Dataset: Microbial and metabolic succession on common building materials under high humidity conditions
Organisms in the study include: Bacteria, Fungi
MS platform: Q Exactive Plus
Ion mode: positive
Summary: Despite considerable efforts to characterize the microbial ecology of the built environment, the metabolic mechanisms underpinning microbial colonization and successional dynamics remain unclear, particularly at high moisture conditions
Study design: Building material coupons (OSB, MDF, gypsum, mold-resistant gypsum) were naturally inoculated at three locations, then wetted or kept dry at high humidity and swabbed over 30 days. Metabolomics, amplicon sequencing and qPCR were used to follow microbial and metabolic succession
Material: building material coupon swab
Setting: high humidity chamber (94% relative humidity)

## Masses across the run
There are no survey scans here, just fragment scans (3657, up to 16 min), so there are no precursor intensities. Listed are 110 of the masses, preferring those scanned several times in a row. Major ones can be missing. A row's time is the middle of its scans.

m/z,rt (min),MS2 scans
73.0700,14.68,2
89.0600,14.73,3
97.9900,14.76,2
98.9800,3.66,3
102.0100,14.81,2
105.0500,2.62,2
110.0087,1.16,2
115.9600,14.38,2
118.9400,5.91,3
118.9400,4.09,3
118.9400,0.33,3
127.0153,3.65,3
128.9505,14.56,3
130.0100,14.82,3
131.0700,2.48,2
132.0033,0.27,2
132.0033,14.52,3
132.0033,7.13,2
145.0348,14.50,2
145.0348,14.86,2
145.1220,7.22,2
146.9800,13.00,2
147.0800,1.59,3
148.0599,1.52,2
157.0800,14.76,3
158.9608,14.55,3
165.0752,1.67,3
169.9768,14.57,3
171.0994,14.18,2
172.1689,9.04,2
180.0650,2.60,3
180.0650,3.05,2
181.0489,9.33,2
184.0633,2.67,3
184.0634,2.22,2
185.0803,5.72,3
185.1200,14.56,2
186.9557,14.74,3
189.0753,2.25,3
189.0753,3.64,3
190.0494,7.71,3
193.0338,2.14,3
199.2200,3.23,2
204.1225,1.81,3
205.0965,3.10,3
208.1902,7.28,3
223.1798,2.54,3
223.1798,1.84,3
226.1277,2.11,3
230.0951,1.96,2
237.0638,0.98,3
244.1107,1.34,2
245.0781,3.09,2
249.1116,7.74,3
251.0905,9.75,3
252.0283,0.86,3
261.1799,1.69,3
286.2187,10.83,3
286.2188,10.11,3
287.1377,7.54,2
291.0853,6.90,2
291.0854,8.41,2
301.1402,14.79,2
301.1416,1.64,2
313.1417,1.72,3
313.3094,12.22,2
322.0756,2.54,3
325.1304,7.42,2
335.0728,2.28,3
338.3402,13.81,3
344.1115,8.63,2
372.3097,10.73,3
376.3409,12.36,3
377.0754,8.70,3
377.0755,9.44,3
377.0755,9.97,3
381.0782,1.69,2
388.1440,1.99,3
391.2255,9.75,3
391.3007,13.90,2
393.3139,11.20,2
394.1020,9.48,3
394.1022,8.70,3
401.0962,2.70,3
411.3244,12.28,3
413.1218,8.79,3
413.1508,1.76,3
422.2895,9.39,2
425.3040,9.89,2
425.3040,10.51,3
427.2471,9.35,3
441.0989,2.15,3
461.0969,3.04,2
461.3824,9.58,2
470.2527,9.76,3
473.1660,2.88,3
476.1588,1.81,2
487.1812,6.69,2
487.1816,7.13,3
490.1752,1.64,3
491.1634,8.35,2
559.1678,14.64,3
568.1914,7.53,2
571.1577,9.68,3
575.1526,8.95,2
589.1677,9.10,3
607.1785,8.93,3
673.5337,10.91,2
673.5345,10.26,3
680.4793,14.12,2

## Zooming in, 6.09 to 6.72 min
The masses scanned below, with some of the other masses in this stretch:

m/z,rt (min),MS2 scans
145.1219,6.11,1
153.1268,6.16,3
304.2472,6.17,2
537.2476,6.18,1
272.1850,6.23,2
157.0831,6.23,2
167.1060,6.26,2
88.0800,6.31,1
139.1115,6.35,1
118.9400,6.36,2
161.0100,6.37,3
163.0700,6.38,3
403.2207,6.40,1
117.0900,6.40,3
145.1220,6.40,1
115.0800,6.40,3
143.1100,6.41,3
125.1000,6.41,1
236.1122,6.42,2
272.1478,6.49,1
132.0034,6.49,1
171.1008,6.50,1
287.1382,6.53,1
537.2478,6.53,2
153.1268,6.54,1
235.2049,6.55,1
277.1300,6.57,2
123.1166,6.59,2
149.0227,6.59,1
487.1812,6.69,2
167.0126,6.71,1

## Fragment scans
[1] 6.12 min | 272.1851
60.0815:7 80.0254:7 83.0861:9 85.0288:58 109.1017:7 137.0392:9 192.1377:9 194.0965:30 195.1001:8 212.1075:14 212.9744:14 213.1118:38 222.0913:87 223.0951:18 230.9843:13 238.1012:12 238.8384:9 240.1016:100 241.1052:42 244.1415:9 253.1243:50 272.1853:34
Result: Level 3: CAR 7:1 | C14H25NO4 | [M+H]+.
Peak assignments: 60.0815: C3H10N+ | 83.0861: C6H11+ | 85.0288: C4H5O2+ | 109.1017: C8H13+ | 192.1377: C12H18NO+ | 213.1118: C11H17O4+ | 272.1853: C14H26NO4+ (precursor)

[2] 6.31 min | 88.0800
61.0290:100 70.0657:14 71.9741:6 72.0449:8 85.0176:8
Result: Unassigned.

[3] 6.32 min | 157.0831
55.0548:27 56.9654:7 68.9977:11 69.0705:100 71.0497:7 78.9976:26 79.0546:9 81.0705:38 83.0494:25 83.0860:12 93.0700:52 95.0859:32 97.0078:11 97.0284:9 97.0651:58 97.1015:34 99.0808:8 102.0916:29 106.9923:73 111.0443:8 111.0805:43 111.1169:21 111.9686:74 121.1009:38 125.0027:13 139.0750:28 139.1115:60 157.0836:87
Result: Ion formula probably C6H14NaO3+. This ion alone may not settle the call. Much of the strong signal is not assigned to this ion.

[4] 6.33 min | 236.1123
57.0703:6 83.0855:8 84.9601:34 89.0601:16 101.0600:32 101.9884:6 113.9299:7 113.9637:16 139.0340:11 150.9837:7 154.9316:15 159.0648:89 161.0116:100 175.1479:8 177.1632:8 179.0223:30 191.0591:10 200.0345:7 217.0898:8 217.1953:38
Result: Composition C9H18NO6+; not identified further.

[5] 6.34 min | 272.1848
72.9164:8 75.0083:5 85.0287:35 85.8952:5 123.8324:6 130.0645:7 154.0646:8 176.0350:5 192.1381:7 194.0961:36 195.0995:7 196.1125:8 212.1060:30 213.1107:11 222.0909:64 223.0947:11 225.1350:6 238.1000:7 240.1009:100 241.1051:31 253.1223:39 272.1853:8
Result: Ion formula probably C14H26NO4+. Much of the strong signal is not assigned to this ion.

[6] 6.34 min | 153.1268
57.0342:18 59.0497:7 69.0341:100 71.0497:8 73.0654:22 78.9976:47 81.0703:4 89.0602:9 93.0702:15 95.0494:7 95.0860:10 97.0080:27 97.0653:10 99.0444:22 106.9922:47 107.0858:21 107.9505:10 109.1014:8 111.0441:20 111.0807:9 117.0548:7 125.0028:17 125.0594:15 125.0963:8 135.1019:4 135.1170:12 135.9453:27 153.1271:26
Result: C10H17O+; most likely C10H16O as [M+H]+. No structure assigned.

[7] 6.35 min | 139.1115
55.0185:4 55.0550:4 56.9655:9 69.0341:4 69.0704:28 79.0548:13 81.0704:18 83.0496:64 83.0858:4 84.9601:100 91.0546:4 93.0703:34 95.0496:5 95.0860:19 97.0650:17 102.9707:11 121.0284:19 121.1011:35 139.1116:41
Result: Composition C9H15O+; not identified further. (p = 1.00).
Peak assignments: 69.0704: C5H9+ | 79.0548: C6H7+ | 81.0704: C6H9+ | 83.0496: C5H7O+ | 83.0858: C6H11+ | 91.0546: C7H7+ | 93.0703: C7H9+ | 95.0496: C6H7O+ | 95.0860: C7H11+ | 97.0650: C6H9O+ | 121.1011: C9H13+ | 139.1116: C9H15O+ (precursor)
Structure candidates for C9H14O [M+H]+, most likely first: Trans,cis-2,6-Nonadienal, CCC=CCCC=CC=O 0.14 | 7-methyloct-6-en-1-yn-3-ol, C#CC(O)CCC=C(C)C 0.05 | CC(C)C1C=CC(=O)CC1 0.05 | something else 0.76

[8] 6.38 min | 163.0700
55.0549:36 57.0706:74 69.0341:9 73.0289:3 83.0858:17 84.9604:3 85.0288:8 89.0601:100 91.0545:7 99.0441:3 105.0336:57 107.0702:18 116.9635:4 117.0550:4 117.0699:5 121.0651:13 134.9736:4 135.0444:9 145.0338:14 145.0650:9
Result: Fragments with one fitting formula: 107.0702 C4H11O3+, 89.0601 C4H9O2+, 85.0288 C4H5O2+.

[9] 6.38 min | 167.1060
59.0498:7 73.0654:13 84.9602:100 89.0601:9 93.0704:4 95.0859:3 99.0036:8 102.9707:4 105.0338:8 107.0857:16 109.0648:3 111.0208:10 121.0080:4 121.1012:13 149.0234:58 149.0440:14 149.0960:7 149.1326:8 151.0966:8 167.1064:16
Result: C10H15O2+; most likely C10H14O2 as [M+H]+. No structure assigned. Much of the strong signal is not assigned to this ion.

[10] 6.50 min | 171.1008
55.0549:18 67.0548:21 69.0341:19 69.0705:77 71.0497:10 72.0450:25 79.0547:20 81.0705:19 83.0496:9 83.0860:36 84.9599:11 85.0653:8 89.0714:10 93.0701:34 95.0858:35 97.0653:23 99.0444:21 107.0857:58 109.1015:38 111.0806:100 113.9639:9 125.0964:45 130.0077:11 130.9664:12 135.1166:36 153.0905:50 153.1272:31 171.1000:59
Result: C9H15O3+; most likely C9H14O3 as [M+H]+. No structure assigned. (p = 0.93).
Peak assignments: 55.0549: C4H7+ | 67.0548: C5H7+ | 69.0341: C4H5O+ | 69.0705: C5H9+ | 71.0497: C4H7O+ | 79.0547: C6H7+ | 81.0705: C6H9+ | 83.0496: C5H7O+ | 83.0860: C6H11+ | 85.0653: C5H9O+ | 93.0701: C7H9+ | 95.0858: C7H11+ | 97.0653: C6H9O+ | 99.0444: C5H7O2+ | 107.0857: C8H11+ | 109.1015: C8H13+ | 111.0806: C7H11O+ | 125.0964: C8H13O+ | 153.0905: C9H13O2+ | 171.1000: C9H15O3+ (precursor)
Structure candidates for C9H14O3 [M+H]+, most likely first: 4-hydroxybut-2-enyl 2-methylbut-2-enoate, CC=C(C)C(=O)OCC=CCO 0.18 | [(Z)-hex-2-enyl] 2-oxopropanoate, CCCC=CCOC(=O)C(C)=O 0.04 | something else 0.78

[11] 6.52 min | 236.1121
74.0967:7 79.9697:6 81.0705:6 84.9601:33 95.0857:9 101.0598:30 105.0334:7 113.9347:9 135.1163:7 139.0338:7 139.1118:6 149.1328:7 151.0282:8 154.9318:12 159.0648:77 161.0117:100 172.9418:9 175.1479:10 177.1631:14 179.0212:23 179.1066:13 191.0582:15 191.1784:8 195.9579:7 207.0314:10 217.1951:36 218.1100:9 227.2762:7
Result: Composition C9H18NO6+; not identified further. Much of the strong signal is not assigned to this ion.

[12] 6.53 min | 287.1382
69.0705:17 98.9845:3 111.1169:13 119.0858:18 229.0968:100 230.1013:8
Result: Ion formula probably C16H19N2O3+. This ion alone may not settle the call. (p = 0.71).
Peak assignments: 69.0705: C5H9+ | 111.1169: C8H15+ | 119.0858: C9H11+ | 229.0968: C13H13N2O2+

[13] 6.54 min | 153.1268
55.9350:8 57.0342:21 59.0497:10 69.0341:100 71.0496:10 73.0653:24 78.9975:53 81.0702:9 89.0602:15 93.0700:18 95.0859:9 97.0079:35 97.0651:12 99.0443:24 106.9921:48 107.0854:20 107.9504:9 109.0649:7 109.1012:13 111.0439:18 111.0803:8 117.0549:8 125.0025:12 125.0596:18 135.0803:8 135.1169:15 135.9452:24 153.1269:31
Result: C10H17O+; most likely C10H16O as [M+H]+. No structure assigned.

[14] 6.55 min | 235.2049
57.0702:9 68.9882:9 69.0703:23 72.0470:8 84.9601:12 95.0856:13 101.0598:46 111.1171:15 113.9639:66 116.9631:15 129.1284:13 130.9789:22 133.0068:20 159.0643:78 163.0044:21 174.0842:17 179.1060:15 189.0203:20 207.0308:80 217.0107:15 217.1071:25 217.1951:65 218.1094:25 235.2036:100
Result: Neutral losses: H2O to 217.1951. Fragments with one fitting formula: 111.1171 C8H15+, 95.0856 C7H11+, 69.0703 C5H9+, 57.0702 C4H9+.

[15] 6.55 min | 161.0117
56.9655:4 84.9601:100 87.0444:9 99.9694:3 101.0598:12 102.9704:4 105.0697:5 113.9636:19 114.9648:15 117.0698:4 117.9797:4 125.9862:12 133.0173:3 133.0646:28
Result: Reads as inorganic or metal-containing ion. (p = 0.80)

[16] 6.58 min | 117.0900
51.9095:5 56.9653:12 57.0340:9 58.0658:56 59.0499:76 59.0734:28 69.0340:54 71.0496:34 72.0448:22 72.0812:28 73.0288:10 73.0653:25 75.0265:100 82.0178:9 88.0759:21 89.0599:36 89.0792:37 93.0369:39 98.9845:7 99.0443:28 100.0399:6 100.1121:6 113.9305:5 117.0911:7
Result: Ion formula probably C6H13O2+. Much of the strong signal is not assigned to this ion.

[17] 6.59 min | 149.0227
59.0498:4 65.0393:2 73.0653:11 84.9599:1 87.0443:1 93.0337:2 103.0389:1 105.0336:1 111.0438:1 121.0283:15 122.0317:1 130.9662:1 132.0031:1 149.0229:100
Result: Composition C8H5O3+; not identified further. Possibly formed in the source. (p = 1.00).
Peak assignments: 65.0393: C5H5+ | 93.0337: C6H5O+ | 105.0336: C7H5O+ | 121.0283: C7H5O2+ | 149.0229: C8H5O3+ (precursor)

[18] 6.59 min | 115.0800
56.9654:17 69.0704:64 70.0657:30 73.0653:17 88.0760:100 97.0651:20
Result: No confident match or formula.

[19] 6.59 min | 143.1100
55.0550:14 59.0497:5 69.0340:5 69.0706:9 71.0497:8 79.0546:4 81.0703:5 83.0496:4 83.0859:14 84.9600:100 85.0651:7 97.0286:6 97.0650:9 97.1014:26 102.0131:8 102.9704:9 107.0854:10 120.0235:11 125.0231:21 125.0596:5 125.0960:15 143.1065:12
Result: Not annotated.

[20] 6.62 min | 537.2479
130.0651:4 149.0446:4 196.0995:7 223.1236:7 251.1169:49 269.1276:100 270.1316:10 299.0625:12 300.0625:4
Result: Composition C32H33N4O4+; not identified further. (p = 0.96).
Peak assignments: 223.1236: C15H15N2+ | 251.1169: C16H15N2O+ | 269.1276: C16H17N2O2+

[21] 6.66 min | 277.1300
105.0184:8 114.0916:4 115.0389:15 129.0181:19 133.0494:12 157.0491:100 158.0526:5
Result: Fragments with one fitting formula: 115.0389 C5H7O3+, 105.0184 C3H5O4+.

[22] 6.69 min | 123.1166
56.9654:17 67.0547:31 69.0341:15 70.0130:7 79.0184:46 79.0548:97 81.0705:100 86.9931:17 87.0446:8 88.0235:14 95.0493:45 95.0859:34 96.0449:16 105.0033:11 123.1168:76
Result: Composition C9H15+; not identified further. A better scan would help confirm this. (p = 0.98).
Peak assignments: 67.0547: C5H7+ | 79.0548: C6H7+ | 81.0705: C6H9+ | 95.0859: C7H11+ | 123.1168: C9H15+ (precursor)

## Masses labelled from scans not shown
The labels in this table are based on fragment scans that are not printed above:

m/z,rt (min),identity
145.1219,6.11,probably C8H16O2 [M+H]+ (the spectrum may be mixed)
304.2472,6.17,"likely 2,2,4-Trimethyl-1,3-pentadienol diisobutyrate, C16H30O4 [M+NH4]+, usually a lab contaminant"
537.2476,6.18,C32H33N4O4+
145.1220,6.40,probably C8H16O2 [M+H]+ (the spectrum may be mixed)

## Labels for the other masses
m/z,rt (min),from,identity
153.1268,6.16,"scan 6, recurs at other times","probably C10H16O [M+H]+ (perhaps background, or a peak's tail)"
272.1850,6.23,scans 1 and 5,"CAR 7:1, C14H25NO4 [M+H]+"
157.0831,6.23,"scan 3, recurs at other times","tentatively C6H14NaO3+ (the spectrum may be mixed) (perhaps background, or a peak's tail)"
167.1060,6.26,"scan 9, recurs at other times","probably C10H14O2 [M+H]+ (the spectrum may be mixed) (perhaps background, or a peak's tail)"
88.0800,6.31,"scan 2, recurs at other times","unknown (perhaps background, or a peak's tail)"
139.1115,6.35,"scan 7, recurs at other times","C9H15O+ (perhaps background, or a peak's tail)"
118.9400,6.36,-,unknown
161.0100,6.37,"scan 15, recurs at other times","probably an inorganic or metal-containing ion (perhaps background, or a peak's tail)"
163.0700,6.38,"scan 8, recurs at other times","unknown (perhaps background, or a peak's tail)"
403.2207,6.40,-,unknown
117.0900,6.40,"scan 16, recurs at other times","tentatively C6H13O2+ (the spectrum may be mixed) (perhaps background, or a peak's tail)"
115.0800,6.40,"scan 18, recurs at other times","unknown (perhaps background, or a peak's tail)"
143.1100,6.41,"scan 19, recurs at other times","unknown (perhaps background, or a peak's tail)"
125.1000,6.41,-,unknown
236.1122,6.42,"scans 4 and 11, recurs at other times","probably C9H18NO6+ (perhaps background, or a peak's tail)"
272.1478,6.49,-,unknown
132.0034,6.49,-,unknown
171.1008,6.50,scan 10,probably C9H14O3 [M+H]+
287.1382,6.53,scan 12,tentatively C16H19N2O3+
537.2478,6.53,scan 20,C32H33N4O4+
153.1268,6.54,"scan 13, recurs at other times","probably C10H16O [M+H]+ (perhaps background, or a peak's tail)"
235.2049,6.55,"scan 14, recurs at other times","unknown (perhaps background, or a peak's tail)"
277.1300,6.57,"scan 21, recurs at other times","unknown (perhaps background, or a peak's tail)"
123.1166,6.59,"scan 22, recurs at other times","probably C9H15+ (perhaps background, or a peak's tail)"
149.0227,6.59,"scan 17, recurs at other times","C8H5O3+ (perhaps background, or a peak's tail)"
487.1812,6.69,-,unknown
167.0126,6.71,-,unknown